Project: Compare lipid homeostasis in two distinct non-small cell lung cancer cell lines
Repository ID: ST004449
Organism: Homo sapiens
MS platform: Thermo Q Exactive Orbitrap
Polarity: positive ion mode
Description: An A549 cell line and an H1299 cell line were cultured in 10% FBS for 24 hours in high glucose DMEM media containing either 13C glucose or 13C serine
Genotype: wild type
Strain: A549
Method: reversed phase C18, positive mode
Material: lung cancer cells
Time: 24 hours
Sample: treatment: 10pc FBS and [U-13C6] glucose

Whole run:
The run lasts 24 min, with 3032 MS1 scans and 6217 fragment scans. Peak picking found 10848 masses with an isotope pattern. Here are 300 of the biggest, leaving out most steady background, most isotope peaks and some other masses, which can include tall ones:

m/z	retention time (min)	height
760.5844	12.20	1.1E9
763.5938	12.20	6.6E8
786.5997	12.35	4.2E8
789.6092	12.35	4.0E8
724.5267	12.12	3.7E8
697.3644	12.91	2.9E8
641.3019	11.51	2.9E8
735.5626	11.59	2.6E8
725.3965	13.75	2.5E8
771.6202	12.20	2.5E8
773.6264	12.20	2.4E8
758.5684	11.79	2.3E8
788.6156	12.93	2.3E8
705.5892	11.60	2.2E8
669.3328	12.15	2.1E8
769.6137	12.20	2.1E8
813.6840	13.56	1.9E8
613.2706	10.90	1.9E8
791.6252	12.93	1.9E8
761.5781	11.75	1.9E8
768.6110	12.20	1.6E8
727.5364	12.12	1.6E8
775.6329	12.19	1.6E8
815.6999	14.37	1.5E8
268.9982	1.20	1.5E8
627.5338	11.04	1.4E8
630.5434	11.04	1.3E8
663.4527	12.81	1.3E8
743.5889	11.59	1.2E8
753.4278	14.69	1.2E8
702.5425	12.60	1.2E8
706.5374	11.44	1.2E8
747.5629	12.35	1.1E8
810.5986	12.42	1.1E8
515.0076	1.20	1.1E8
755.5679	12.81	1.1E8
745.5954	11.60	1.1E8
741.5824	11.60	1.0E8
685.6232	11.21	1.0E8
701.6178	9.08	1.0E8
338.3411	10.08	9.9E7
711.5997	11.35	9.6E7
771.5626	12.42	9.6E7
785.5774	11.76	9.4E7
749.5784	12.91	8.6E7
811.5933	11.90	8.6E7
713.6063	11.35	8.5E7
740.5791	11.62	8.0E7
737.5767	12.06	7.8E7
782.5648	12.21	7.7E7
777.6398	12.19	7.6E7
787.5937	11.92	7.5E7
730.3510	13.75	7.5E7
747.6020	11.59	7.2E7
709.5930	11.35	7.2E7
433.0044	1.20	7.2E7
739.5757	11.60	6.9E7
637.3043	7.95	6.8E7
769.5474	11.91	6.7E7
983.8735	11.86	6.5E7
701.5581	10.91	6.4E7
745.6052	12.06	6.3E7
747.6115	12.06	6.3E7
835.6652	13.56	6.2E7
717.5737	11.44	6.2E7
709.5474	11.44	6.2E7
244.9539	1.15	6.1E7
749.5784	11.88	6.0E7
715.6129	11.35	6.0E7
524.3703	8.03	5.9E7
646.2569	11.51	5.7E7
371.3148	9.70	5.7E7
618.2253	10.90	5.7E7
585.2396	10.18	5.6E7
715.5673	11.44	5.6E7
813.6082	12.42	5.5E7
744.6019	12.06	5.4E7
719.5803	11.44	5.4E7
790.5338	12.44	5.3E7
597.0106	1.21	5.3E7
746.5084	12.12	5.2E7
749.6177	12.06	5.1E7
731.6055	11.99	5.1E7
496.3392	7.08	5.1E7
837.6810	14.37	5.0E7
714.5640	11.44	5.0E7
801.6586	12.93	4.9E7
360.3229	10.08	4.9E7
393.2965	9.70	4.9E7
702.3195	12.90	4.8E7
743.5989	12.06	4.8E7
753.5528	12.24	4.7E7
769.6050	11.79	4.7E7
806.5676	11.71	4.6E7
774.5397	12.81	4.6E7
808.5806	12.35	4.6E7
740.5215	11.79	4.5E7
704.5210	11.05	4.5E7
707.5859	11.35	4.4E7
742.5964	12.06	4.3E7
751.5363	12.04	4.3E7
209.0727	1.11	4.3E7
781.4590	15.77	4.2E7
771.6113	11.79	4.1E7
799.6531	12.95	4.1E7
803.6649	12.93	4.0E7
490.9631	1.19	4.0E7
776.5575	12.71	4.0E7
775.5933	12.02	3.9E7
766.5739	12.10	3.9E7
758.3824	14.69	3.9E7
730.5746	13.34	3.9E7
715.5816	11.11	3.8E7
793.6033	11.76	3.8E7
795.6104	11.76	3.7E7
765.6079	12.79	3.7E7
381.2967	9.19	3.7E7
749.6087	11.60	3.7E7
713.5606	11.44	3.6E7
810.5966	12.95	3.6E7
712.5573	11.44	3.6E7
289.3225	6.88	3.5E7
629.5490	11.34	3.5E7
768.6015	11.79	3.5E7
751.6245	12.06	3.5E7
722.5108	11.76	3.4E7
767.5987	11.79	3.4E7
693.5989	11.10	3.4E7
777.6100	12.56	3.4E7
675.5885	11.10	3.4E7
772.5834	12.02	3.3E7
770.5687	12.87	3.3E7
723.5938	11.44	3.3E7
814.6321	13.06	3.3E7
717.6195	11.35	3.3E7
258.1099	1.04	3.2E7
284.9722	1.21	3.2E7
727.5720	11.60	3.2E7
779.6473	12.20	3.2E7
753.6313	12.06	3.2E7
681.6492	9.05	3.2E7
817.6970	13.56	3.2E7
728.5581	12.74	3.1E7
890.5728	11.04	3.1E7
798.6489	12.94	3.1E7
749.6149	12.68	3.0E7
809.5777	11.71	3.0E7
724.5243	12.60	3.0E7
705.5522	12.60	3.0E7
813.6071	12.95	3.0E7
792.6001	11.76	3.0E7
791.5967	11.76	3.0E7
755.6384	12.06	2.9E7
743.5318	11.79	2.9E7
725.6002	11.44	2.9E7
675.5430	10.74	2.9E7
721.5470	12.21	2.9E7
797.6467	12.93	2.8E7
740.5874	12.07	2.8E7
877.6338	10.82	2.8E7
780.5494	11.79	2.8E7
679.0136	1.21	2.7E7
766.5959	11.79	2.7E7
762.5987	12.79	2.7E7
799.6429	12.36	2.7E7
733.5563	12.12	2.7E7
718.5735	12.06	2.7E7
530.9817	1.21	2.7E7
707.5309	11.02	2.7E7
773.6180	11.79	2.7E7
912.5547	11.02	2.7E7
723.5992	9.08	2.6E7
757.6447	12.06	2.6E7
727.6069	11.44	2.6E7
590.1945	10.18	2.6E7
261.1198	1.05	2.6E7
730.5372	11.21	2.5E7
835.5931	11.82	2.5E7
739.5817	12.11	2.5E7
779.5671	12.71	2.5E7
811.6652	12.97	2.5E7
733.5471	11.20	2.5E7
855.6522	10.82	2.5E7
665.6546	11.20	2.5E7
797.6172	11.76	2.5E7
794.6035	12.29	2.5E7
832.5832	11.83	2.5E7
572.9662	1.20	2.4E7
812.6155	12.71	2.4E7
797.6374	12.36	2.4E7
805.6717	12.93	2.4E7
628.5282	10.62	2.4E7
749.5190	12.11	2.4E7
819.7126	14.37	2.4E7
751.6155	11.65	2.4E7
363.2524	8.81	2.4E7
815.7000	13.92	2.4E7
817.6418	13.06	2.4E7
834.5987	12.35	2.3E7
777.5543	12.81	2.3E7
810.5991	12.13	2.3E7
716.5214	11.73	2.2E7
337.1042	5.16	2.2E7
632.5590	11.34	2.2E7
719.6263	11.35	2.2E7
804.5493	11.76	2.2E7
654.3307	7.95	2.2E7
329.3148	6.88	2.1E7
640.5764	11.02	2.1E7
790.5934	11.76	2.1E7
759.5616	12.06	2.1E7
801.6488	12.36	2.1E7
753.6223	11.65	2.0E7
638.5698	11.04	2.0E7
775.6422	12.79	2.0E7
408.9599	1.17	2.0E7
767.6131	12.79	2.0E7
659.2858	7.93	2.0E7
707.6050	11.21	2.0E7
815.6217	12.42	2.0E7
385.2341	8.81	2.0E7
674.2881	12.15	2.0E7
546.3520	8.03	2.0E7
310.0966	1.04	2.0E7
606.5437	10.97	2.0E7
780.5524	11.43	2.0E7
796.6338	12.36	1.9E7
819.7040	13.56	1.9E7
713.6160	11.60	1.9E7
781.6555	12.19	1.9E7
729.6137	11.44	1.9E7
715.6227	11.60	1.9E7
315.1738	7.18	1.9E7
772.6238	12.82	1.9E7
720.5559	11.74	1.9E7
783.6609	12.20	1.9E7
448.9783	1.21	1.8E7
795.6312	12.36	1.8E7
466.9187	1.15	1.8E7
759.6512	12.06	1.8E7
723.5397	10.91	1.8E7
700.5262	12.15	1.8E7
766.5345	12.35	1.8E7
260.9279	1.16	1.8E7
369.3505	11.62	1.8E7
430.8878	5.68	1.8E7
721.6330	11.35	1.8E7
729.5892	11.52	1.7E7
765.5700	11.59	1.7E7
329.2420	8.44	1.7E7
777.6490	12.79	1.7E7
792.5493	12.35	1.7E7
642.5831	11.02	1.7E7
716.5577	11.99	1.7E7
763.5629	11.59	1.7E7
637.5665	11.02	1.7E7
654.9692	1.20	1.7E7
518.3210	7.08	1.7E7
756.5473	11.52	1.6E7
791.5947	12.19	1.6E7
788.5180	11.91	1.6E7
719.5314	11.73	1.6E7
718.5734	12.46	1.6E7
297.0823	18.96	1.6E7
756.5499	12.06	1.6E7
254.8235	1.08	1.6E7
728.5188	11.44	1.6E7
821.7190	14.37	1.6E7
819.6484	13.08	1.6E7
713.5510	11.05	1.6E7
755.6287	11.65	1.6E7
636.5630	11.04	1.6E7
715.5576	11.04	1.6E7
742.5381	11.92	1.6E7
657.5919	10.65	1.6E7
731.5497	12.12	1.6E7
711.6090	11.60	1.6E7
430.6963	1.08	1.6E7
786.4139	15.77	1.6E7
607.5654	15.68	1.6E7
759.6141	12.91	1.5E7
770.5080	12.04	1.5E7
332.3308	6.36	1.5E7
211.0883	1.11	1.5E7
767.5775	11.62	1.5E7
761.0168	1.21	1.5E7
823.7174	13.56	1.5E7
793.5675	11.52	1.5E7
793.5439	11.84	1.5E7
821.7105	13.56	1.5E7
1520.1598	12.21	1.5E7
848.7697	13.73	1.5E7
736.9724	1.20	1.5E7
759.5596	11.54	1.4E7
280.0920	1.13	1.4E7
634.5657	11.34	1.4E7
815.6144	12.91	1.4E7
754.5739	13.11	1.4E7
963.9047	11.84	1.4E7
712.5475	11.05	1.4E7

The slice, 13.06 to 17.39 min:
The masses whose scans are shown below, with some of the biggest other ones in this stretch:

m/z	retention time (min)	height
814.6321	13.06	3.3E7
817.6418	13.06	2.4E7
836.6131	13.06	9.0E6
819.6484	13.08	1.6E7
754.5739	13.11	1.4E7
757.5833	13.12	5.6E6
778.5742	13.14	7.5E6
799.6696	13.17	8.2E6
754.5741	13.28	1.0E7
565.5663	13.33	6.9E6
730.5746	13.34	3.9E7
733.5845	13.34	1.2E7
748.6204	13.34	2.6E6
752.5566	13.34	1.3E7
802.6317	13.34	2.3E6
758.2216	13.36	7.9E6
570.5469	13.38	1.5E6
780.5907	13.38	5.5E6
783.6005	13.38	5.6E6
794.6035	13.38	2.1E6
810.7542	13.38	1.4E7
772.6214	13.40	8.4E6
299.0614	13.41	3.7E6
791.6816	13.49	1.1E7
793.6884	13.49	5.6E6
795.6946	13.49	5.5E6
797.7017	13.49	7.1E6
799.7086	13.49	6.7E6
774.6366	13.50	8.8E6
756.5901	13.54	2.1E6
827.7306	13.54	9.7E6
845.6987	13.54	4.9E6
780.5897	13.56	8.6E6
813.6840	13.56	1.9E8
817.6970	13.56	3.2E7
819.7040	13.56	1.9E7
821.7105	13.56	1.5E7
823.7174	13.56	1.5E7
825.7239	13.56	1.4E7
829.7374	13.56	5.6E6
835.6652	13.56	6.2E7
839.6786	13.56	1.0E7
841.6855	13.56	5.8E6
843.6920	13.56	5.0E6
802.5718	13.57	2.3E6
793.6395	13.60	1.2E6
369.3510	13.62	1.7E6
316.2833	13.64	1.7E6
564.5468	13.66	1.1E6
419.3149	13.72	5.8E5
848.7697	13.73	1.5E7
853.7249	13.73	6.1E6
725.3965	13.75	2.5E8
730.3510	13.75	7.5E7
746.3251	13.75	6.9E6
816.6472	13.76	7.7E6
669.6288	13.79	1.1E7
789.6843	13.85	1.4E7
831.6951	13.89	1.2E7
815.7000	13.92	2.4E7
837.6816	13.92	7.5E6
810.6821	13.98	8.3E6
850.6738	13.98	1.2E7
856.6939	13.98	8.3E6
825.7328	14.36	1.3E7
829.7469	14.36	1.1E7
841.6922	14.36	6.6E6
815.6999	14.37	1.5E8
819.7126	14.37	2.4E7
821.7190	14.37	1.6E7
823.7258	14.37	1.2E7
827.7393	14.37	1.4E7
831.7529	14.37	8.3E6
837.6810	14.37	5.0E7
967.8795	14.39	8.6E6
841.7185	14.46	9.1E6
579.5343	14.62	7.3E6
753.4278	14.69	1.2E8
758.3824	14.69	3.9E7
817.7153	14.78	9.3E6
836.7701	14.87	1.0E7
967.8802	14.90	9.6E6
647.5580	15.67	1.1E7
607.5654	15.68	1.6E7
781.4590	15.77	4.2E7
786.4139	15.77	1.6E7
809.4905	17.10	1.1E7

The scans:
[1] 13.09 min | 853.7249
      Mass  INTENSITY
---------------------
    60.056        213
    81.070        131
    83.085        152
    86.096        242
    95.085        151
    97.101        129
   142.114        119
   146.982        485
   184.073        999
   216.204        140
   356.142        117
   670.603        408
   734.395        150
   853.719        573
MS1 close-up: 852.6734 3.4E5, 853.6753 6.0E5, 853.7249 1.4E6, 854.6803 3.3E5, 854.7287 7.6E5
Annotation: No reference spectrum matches. Formula: undetermined. Low-mass fragments fit 97.101 C7H13+, 95.085 C7H11+, 86.096 C5H12N+, 83.085 C6H11+, 81.070 C6H9+.

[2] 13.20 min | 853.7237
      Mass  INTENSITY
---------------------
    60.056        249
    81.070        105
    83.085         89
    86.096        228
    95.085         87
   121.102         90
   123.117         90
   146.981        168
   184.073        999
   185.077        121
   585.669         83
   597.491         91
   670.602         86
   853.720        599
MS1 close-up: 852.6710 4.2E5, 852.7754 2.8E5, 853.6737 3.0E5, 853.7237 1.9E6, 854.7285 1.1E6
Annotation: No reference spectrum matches. Formula: undetermined. Low-mass fragments fit 123.117 C9H15+, 95.085 C7H11+, 86.096 C5H12N+, 83.085 C6H11+, 81.070 C6H9+.

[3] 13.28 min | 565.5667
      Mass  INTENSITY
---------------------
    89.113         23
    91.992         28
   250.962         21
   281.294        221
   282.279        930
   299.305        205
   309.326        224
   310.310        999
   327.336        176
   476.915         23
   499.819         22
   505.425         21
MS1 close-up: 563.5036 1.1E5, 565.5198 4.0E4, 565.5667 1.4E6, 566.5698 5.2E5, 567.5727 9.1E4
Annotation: [M+H]+ of C36H72N2O2; probably N-[2-(hexadecanoylamino)ethyl]octadecanamide, CCCCCCCCCCCCCCCCCC(=O)NCCNC(=O)CCCCCCCCCCCCCCC or a near isomer. Class: Fatty Acyls.
Peak formulas, by exact mass:
- m/z 327.336 C20H43N2O+
- m/z 310.310 C20H40NO+
- m/z 309.326 C20H41N2+
- m/z 299.305 C18H39N2O+
- m/z 282.279 C18H36NO+
- m/z 281.294 C18H37N2+

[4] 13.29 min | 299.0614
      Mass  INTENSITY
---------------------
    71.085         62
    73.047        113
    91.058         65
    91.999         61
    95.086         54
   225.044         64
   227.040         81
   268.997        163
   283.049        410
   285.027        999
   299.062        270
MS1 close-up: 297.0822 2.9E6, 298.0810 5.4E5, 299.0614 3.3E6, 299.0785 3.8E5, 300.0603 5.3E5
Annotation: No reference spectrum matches. Formula: undetermined. Low-mass fragments fit 95.086 C7H11+, 71.085 C5H11+.

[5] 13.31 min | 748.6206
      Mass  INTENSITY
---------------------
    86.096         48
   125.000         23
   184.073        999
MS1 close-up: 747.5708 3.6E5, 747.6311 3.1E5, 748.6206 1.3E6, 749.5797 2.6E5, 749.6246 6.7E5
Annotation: Lipid: PC O-34:0 (C42H86NO7P, [M+H]+).
Peak formulas, by exact mass:
- m/z 184.073 C5H15NO4P+
- m/z 86.096 C5H12N+

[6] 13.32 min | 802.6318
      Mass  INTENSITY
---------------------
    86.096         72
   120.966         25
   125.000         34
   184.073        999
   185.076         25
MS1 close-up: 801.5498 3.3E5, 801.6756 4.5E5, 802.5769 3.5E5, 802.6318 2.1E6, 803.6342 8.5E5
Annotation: Fragments are those of a phosphatidylcholine. Mass fits PC 37:1, C45H88NO8P, as [M+H]+.
Peak formulas, by exact mass:
- m/z 184.073 C5H15NO4P+
- m/z 86.096 C5H12N+

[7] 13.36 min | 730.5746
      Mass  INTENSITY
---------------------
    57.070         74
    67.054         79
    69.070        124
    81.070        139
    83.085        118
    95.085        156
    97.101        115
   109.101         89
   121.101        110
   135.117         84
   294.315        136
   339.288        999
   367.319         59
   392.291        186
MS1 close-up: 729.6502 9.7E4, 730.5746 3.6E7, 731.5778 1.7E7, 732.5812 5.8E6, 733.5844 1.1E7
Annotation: The ion is C41H81NO7P+. Class: Glycerophospholipids.
Peak formulas, by exact mass:
- m/z 392.291 C20H43NO4P+
- m/z 367.319 C23H43O3+
- m/z 339.288 C21H39O3+
- m/z 294.315 C20H40N+
- m/z 135.117 C10H15+
- m/z 121.101 C9H13+
- m/z 109.101 C8H13+
- m/z 97.101 C7H13+
- m/z 95.085 C7H11+
- m/z 83.085 C6H11+
- m/z 81.070 C6H9+
- m/z 69.070 C5H9+
- m/z 67.054 C5H7+
- m/z 57.070 C4H9+

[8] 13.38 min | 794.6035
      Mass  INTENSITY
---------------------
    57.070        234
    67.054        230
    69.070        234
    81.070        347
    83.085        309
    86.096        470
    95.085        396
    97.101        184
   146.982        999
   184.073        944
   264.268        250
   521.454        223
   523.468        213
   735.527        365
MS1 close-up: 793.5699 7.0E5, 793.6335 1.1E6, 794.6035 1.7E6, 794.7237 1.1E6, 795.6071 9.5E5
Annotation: The ion is C44H86NNaO7P+. Class: Glycerophospholipids. This ion alone may not settle the call.
Peak formulas, by exact mass:
- m/z 735.527 C41H77NaO7P+
- m/z 523.468 C31H64NaO4+
- m/z 264.268 C18H34N+
- m/z 146.982 C2H5NaO4P+
- m/z 97.101 C7H13+
- m/z 95.085 C7H11+
- m/z 86.096 C5H12N+
- m/z 83.085 C6H11+
- m/z 81.070 C6H9+
- m/z 69.070 C5H9+
- m/z 67.054 C5H7+
- m/z 57.070 C4H9+

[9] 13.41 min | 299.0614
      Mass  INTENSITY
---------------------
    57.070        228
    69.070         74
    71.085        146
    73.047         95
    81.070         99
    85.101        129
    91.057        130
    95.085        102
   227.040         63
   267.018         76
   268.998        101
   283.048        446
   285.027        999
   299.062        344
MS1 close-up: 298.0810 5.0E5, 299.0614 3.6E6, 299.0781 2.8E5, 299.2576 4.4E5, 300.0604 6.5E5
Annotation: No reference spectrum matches. Formula: undetermined. Low-mass fragments fit 95.085 C7H11+, 85.101 C6H13+, 81.070 C6H9+, 71.085 C5H11+, 69.070 C5H9+, 57.070 C4H9+.

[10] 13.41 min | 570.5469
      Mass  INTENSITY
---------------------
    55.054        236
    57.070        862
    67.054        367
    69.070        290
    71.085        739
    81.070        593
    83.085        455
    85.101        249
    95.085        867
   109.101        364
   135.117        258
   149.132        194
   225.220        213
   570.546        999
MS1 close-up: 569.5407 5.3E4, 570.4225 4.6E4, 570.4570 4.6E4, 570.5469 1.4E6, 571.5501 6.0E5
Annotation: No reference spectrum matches. Tentative formulas, best first: C35H72NO4+ 0.44. Low-mass fragments fit 149.132 C11H17+, 109.101 C8H13+, 95.085 C7H11+, 85.101 C6H13+, 83.085 C6H11+, 81.070 C6H9+, 71.085 C5H11+, 69.070 C5H9+, 67.054 C5H7+, 57.070 C4H9+, 55.054 C4H7+.

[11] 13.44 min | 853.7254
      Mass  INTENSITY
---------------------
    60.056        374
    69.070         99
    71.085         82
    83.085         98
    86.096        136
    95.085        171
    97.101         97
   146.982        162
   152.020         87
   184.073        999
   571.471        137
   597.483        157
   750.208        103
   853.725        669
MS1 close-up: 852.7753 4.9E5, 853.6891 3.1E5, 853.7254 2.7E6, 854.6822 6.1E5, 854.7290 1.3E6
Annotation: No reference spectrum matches. Formula: undetermined. Low-mass fragments fit 97.101 C7H13+, 95.085 C7H11+, 86.096 C5H12N+, 83.085 C6H11+, 71.085 C5H11+, 69.070 C5H9+.

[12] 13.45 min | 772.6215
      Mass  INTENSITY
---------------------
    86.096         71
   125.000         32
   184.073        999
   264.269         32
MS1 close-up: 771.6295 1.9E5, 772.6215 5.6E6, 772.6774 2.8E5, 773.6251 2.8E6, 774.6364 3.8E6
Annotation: Level 3: PC O-36:2 | C44H86NO7P | [M+H]+.
Peak formulas, by exact mass:
- m/z 184.073 C5H15NO4P+
- m/z 86.096 C5H12N+

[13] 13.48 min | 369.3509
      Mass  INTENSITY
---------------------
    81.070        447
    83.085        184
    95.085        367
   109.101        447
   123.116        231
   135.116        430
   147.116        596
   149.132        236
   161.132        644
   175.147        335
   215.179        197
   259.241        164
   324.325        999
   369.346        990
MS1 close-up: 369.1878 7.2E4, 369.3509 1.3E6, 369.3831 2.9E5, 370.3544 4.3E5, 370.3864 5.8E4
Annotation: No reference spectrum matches. Formula: undetermined. Low-mass fragments fit 161.132 C12H17+, 149.132 C11H17+, 147.116 C11H15+, 135.116 C10H15+, 123.116 C9H15+, 109.101 C8H13+, 95.085 C7H11+, 83.085 C6H11+, 81.070 C6H9+.

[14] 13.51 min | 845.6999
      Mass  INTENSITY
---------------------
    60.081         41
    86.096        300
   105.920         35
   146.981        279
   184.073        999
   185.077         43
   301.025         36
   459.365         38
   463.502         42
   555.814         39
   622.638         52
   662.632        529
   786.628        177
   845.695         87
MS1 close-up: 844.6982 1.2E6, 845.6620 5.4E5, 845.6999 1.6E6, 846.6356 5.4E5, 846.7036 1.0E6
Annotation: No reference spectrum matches. Formula: undetermined. Mass differences fit C3H9N to 786.628. Low-mass fragments fit 86.096 C5H12N+.

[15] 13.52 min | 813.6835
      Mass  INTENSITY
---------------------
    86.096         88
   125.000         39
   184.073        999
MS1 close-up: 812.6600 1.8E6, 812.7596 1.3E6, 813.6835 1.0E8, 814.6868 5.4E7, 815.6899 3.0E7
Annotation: Lipid: SM 42:2;O2 (C47H93N2O6P, [M+H]+).
Peak formulas, by exact mass:
- m/z 184.073 C5H15NO4P+
- m/z 86.096 C5H12N+

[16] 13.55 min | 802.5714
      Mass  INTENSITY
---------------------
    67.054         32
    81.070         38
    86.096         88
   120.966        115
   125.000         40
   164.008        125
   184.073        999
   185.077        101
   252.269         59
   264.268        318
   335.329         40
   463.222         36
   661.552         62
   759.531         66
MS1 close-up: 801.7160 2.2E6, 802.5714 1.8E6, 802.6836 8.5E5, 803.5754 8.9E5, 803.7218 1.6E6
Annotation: The ion is C45H82NNaO7P+. Class: Glycerophospholipids. This ion alone may not settle the call.
Peak formulas, by exact mass:
- m/z 759.531 C43H77NaO7P+
- m/z 264.268 C18H34N+
- m/z 252.269 C17H34N+
- m/z 164.008 C2H8NNaO4P+
- m/z 86.096 C5H12N+

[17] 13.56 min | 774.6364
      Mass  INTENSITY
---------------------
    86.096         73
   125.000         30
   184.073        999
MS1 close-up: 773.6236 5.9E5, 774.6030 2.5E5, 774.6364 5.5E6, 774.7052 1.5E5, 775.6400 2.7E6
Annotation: [M+H]+ of PC O-36:1, C44H88NO7P (rule-based lipid annotation).
Peak formulas, by exact mass:
- m/z 184.073 C5H15NO4P+
- m/z 86.096 C5H12N+

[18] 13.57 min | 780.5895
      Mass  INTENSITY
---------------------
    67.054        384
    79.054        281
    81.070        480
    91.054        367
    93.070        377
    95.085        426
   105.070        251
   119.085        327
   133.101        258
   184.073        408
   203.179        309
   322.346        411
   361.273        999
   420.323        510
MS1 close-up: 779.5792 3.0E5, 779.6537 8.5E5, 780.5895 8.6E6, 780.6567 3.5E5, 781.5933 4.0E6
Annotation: The ion is C45H83NO7P+. Class: Glycerophospholipids.
Peak formulas, by exact mass:
- m/z 420.323 C22H47NO4P+
- m/z 361.273 C23H37O3+
- m/z 322.346 C22H44N+
- m/z 203.179 C15H23+
- m/z 184.073 C5H15NO4P+
- m/z 133.101 C10H13+
- m/z 119.085 C9H11+
- m/z 105.070 C8H9+
- m/z 95.085 C7H11+
- m/z 93.070 C7H9+
- m/z 91.054 C7H7+
- m/z 81.070 C6H9+
- m/z 79.054 C6H7+
- m/z 67.054 C5H7+

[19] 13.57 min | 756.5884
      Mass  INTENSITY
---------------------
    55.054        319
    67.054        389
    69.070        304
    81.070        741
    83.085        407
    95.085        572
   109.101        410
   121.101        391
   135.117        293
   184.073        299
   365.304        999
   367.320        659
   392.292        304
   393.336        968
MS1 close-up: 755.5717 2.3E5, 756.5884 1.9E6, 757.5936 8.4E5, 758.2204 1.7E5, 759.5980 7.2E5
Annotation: The ion is C43H83NO7P+. Class: Glycerophospholipids.
Peak formulas, by exact mass:
- m/z 393.336 C25H45O3+
- m/z 392.292 C20H43NO4P+
- m/z 367.320 C23H43O3+
- m/z 365.304 C23H41O3+
- m/z 184.073 C5H15NO4P+
- m/z 135.117 C10H15+
- m/z 121.101 C9H13+
- m/z 109.101 C8H13+
- m/z 95.085 C7H11+
- m/z 83.085 C6H11+
- m/z 81.070 C6H9+
- m/z 69.070 C5H9+
- m/z 67.054 C5H7+
- m/z 55.054 C4H7+

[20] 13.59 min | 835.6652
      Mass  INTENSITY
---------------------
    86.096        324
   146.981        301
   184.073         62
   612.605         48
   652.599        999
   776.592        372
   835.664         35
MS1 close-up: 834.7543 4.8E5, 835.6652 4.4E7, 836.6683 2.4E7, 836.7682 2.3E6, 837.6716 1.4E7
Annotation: Elutes with scan 15, and together they fit one molecule, C47H93N2O6P, as [M+H]+ there and [M+Na]+ here. [M+Na]+ of SM 42:2;O2, C47H93N2O6P.
Peak formulas, by exact mass:
- m/z 835.664 C47H93N2NaO6P+ (precursor)
- m/z 776.592 C44H84NNaO6P+
- m/z 146.981 C2H5NaO4P+
- m/z 86.096 C5H12N+

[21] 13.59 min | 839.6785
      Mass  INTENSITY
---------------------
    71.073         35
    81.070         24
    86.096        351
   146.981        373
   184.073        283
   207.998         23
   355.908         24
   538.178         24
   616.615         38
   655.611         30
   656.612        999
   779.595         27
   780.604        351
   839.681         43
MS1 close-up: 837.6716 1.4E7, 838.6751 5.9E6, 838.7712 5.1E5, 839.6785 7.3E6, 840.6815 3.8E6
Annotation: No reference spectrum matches. Formula: undetermined. Mass differences fit C3H9N to 780.604. Low-mass fragments fit 86.096 C5H12N+.

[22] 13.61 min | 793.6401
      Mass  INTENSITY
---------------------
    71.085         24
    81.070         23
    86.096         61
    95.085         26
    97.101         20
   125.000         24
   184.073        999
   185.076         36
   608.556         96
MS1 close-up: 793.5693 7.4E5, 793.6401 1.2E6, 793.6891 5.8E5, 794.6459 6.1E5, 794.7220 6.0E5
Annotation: Ion C43H90N2O8P+, likely [M+NH4]+ of C43H86NO8P; structure open. Class: Glycerophospholipids. The spectrum may be mixed.
Peak formulas, by exact mass:
- m/z 184.073 C5H15NO4P+
- m/z 86.096 C5H12N+

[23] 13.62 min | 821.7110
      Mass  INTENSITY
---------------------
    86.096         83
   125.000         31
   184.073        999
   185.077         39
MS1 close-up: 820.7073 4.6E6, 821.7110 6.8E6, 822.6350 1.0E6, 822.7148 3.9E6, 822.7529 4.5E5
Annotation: Ion formula probably C46H98N2O7P+.
Peak formulas, by exact mass:
- m/z 184.073 C5H15NO4P+
- m/z 86.096 C5H12N+

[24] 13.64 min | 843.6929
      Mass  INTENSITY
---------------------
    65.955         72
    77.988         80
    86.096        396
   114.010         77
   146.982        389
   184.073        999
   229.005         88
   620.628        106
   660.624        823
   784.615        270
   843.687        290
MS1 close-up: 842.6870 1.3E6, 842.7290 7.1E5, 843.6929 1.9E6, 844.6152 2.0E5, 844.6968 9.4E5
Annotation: Ion formula probably C46H97N2NaO7P+. This ion alone may not settle the call.
Peak formulas, by exact mass:
- m/z 843.687 C46H97N2NaO7P+ (precursor)
- m/z 784.615 C43H88NNaO7P+
- m/z 660.624 C41H83NNaO3+
- m/z 146.982 C2H5NaO4P+
- m/z 86.096 C5H12N+

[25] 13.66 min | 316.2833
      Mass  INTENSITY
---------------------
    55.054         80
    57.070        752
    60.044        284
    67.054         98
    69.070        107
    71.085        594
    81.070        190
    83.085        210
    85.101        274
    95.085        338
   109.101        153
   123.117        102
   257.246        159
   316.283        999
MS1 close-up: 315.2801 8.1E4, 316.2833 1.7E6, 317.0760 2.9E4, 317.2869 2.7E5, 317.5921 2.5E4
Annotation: Ion formula probably C18H38NO3+.
Peak formulas, by exact mass:
- m/z 316.283 C18H38NO3+ (precursor)
- m/z 257.246 C16H33O2+
- m/z 123.117 C9H15+
- m/z 109.101 C8H13+
- m/z 95.085 C7H11+
- m/z 85.101 C6H13+
- m/z 83.085 C6H11+
- m/z 81.070 C6H9+
- m/z 71.085 C5H11+
- m/z 69.070 C5H9+
- m/z 67.054 C5H7+
- m/z 60.044 C2H6NO+
- m/z 57.070 C4H9+
- m/z 55.054 C4H7+

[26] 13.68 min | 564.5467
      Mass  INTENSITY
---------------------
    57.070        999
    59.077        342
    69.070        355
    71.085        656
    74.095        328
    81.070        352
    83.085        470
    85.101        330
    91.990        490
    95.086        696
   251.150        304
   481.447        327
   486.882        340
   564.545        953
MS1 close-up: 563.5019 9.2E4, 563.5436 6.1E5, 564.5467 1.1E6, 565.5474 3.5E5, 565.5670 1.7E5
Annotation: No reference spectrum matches. Formula: undetermined. Low-mass fragments fit 95.086 C7H11+, 85.101 C6H13+, 83.085 C6H11+, 81.070 C6H9+, 71.085 C5H11+, 69.070 C5H9+, 57.070 C4H9+.

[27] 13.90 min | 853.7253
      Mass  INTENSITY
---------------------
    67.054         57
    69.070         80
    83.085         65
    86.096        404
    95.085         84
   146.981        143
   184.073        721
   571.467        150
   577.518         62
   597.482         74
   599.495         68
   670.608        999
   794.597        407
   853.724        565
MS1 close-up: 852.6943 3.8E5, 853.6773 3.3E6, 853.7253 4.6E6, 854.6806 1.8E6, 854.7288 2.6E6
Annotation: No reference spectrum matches. Formula: undetermined. Low-mass fragments fit 95.085 C7H11+, 86.096 C5H12N+, 83.085 C6H11+, 69.070 C5H9+, 67.054 C5H7+.

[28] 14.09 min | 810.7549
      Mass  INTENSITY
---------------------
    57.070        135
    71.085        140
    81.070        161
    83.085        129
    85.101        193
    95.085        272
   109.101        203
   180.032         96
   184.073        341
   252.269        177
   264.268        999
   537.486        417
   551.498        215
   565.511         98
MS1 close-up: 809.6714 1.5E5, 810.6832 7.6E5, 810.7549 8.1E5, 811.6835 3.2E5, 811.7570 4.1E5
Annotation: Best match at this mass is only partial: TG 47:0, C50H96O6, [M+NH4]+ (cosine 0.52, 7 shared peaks). Formula: undetermined. Low-mass fragments fit 109.101 C8H13+, 95.085 C7H11+, 85.101 C6H13+, 83.085 C6H11+, 81.070 C6H9+, 71.085 C5H11+, 57.070 C4H9+. The spectrum may be mixed.

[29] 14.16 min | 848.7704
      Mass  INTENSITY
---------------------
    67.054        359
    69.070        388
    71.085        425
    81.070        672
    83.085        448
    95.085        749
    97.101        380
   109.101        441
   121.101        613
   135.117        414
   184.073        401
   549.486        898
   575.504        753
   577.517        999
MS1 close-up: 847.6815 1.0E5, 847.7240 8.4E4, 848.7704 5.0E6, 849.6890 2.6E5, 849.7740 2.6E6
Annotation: triacylglycerol; TG 50:2; C53H98O6; [M+NH4]+.
Peak formulas, by exact mass:
- m/z 577.517 C37H69O4+
- m/z 575.504 C37H67O4+
- m/z 549.486 C35H65O4+
- m/z 135.117 C10H15+
- m/z 121.101 C9H13+
- m/z 109.101 C8H13+
- m/z 97.101 C7H13+
- m/z 95.085 C7H11+
- m/z 83.085 C6H11+
- m/z 81.070 C6H9+
- m/z 71.085 C5H11+
- m/z 69.070 C5H9+
- m/z 67.054 C5H7+

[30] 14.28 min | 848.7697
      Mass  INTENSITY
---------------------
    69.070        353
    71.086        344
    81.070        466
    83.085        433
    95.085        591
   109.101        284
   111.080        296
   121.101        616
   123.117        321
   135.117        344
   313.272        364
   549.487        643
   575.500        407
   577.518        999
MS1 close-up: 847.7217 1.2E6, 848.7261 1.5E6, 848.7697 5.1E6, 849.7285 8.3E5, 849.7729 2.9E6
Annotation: [M+NH4]+ of TG 50:2, C53H98O6 (rule-based lipid annotation). Sum composition; the individual chains are not resolved.
Peak formulas, by exact mass:
- m/z 577.518 C37H69O4+
- m/z 575.500 C37H67O4+
- m/z 549.487 C35H65O4+
- m/z 313.272 C19H37O3+
- m/z 135.117 C10H15+
- m/z 123.117 C9H15+
- m/z 121.101 C9H13+
- m/z 111.080 C7H11O+
- m/z 109.101 C8H13+
- m/z 95.085 C7H11+
- m/z 83.085 C6H11+
- m/z 81.070 C6H9+
- m/z 71.086 C5H11+
- m/z 69.070 C5H9+

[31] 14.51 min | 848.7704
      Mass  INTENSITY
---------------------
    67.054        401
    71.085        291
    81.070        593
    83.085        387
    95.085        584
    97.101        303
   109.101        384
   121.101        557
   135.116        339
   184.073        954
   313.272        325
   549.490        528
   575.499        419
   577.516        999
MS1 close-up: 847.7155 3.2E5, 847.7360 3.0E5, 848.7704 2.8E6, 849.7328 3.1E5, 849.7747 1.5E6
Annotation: The ion is best explained as C53H102NO6+.
Peak formulas, by exact mass:
- m/z 577.516 C37H69O4+
- m/z 313.272 C19H37O3+
- m/z 135.116 C10H15+
- m/z 121.101 C9H13+
- m/z 109.101 C8H13+
- m/z 97.101 C7H13+
- m/z 95.085 C7H11+
- m/z 83.085 C6H11+
- m/z 81.070 C6H9+
- m/z 71.085 C5H11+
- m/z 67.054 C5H7+

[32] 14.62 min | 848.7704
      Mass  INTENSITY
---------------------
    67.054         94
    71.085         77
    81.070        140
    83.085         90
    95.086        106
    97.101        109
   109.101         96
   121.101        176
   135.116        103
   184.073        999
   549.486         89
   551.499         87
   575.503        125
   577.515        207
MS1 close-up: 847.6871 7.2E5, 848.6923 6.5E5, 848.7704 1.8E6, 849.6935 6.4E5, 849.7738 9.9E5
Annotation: triacylglycerol; TG 50:2; C53H98O6; [M+NH4]+.
Peak formulas, by exact mass:
- m/z 577.515 C37H69O4+
- m/z 575.503 C37H67O4+
- m/z 549.486 C35H65O4+
- m/z 135.116 C10H15+
- m/z 121.101 C9H13+
- m/z 109.101 C8H13+
- m/z 97.101 C7H13+
- m/z 95.086 C7H11+
- m/z 83.085 C6H11+
- m/z 81.070 C6H9+
- m/z 71.085 C5H11+
- m/z 67.054 C5H7+

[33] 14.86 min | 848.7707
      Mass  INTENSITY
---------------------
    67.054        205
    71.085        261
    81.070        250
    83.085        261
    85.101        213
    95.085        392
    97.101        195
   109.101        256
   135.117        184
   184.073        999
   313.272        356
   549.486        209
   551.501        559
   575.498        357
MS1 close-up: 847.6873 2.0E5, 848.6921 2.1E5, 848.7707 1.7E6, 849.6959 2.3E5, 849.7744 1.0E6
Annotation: Lipid: TG 50:2 (C53H98O6, [M+NH4]+).
Peak formulas, by exact mass:
- m/z 551.501 C35H67O4+
- m/z 549.486 C35H65O4+
- m/z 313.272 C19H37O3+
- m/z 135.117 C10H15+
- m/z 109.101 C8H13+
- m/z 97.101 C7H13+
- m/z 95.085 C7H11+
- m/z 85.101 C6H13+
- m/z 83.085 C6H11+
- m/z 81.070 C6H9+
- m/z 71.085 C5H11+
- m/z 67.054 C5H7+

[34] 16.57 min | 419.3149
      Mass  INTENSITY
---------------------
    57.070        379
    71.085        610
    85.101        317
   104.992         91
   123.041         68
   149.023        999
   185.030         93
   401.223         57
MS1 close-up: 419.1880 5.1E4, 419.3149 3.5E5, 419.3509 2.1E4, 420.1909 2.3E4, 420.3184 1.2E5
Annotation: Ion C26H43O4+, likely [M+H]+ of C26H42O4; structure open. Class: Benzene and substituted derivatives.
Peak formulas, by exact mass:
- m/z 149.023 C8H5O3+
- m/z 85.101 C6H13+
- m/z 71.085 C5H11+
- m/z 57.070 C4H9+

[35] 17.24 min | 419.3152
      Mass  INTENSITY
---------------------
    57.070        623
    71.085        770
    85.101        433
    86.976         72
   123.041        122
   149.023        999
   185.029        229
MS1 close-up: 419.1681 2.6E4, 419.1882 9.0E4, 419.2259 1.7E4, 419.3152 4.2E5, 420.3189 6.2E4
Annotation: Ion C26H43O4+, likely [M+H]+ of C26H42O4; structure open. Class: Benzene and substituted derivatives.
Peak formulas, by exact mass:
- m/z 149.023 C8H5O3+
- m/z 85.101 C6H13+
- m/z 71.085 C5H11+
- m/z 57.070 C4H9+

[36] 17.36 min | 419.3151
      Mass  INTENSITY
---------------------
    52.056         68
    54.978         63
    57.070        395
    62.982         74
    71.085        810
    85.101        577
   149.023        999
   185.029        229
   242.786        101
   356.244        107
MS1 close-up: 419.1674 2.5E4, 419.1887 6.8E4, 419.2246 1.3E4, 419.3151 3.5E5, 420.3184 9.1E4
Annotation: Ion C26H43O4+, likely [M+H]+ of C26H42O4; structure open. Class: Benzene and substituted derivatives.
Peak formulas, by exact mass:
- m/z 149.023 C8H5O3+
- m/z 85.101 C6H13+
- m/z 71.085 C5H11+
- m/z 57.070 C4H9+

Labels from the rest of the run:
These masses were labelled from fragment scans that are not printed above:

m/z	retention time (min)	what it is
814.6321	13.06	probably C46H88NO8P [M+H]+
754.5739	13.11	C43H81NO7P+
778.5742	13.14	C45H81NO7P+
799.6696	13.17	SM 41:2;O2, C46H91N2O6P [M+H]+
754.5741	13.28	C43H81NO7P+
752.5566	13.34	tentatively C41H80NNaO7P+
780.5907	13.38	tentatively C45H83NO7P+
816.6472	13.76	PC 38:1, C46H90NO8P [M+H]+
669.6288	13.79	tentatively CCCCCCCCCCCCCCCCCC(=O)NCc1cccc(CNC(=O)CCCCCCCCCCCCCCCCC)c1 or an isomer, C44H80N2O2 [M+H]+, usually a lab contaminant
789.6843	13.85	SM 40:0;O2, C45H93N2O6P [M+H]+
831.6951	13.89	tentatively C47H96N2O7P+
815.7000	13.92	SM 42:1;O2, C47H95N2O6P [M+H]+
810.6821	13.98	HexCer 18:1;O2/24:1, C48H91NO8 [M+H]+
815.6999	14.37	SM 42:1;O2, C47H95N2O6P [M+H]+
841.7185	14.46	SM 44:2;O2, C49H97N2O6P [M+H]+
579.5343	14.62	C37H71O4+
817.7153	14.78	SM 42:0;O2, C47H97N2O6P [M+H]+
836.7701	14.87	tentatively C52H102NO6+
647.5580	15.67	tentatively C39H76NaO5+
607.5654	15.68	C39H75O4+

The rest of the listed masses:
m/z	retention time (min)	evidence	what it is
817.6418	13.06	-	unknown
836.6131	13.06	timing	probably [M+Na]+ of the molecule that gives 814.6321 (C46H88NO8P)
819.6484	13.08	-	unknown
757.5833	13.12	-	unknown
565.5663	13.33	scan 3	likely N-[2-(hexadecanoylamino)ethyl]octadecanamide or an isomer, C36H72N2O2 [M+H]+, usually a lab contaminant
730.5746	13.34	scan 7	C41H81NO7P+
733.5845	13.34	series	probably an ethoxylated polymer, in a series 44.026 Da apart in neutral mass
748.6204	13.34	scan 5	PC O-34:0, C42H86NO7P [M+H]+
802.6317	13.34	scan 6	PC 37:1, C45H88NO8P [M+H]+
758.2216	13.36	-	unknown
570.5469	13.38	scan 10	unknown
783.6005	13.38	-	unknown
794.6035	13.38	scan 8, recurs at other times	probably C44H86NNaO7P+ (perhaps background, or a peak's tail)
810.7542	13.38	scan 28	unknown
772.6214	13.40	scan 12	PC O-36:2, C44H86NO7P [M+H]+
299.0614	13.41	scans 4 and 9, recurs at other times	unknown (perhaps background, or a peak's tail)
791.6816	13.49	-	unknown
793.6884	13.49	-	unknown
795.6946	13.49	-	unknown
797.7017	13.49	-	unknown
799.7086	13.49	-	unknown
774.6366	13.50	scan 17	PC O-36:1, C44H88NO7P [M+H]+
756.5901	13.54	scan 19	C43H83NO7P+
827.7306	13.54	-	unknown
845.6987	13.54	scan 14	unknown
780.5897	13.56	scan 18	C45H83NO7P+
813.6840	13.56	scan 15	SM 42:2;O2, C47H93N2O6P [M+H]+
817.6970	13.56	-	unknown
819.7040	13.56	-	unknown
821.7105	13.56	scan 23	tentatively C46H98N2O7P+
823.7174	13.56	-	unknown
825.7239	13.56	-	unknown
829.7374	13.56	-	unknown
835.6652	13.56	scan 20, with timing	probably [M+Na]+ of the molecule that gives 813.6840 (SM 42:2;O2)
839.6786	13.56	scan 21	unknown
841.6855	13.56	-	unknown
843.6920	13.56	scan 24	tentatively C46H97N2NaO7P+
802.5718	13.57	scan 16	probably C45H82NNaO7P+
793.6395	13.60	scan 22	probably C43H86NO8P [M+NH4]+ (the spectrum may be mixed)
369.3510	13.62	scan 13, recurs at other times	unknown (perhaps background, or a peak's tail)
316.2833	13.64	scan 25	tentatively C18H38NO3+
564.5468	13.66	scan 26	unknown
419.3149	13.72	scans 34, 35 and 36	probably C26H42O4 [M+H]+
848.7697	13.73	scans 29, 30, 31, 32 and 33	TG 50:2, C53H98O6 [M+NH4]+
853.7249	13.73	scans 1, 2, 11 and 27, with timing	probably [M+Na]+ of the molecule that gives 848.7697 (TG 50:2)
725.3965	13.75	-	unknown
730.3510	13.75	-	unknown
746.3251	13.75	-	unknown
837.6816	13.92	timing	probably [M+Na]+ of the molecule that gives 815.7000 (SM 42:1;O2)
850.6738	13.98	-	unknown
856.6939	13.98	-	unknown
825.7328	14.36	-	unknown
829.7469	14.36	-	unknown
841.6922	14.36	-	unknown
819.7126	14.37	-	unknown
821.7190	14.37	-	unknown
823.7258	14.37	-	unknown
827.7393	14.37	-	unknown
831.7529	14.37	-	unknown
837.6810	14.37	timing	probably [M+Na]+ of the molecule that gives 815.6999 (SM 42:1;O2)
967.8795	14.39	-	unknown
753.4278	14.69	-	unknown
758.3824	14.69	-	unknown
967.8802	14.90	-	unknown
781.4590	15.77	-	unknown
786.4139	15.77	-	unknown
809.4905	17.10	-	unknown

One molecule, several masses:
- At 13.06 min, 2 masses probably come from one molecule, C46H88NO8P: 814.6321 [M+H]+ and 836.6131 [M+Na]+.
- At 13.56 min, 2 masses probably come from one molecule, SM 42:2;O2 (C47H93N2O6P): 813.6840 [M+H]+ and 835.6652 [M+Na]+.
- At 13.73 min, 2 masses probably come from one molecule, TG 50:2 (C53H98O6): 848.7697 [M+NH4]+ and 853.7249 [M+Na]+.
- At 13.92 min, 2 masses probably come from one molecule, SM 42:1;O2 (C47H95N2O6P): 815.7000 [M+H]+ and 837.6816 [M+Na]+.
- At 14.37 min, 2 masses probably come from one molecule, SM 42:1;O2 (C47H95N2O6P): 815.6999 [M+H]+ and 837.6810 [M+Na]+.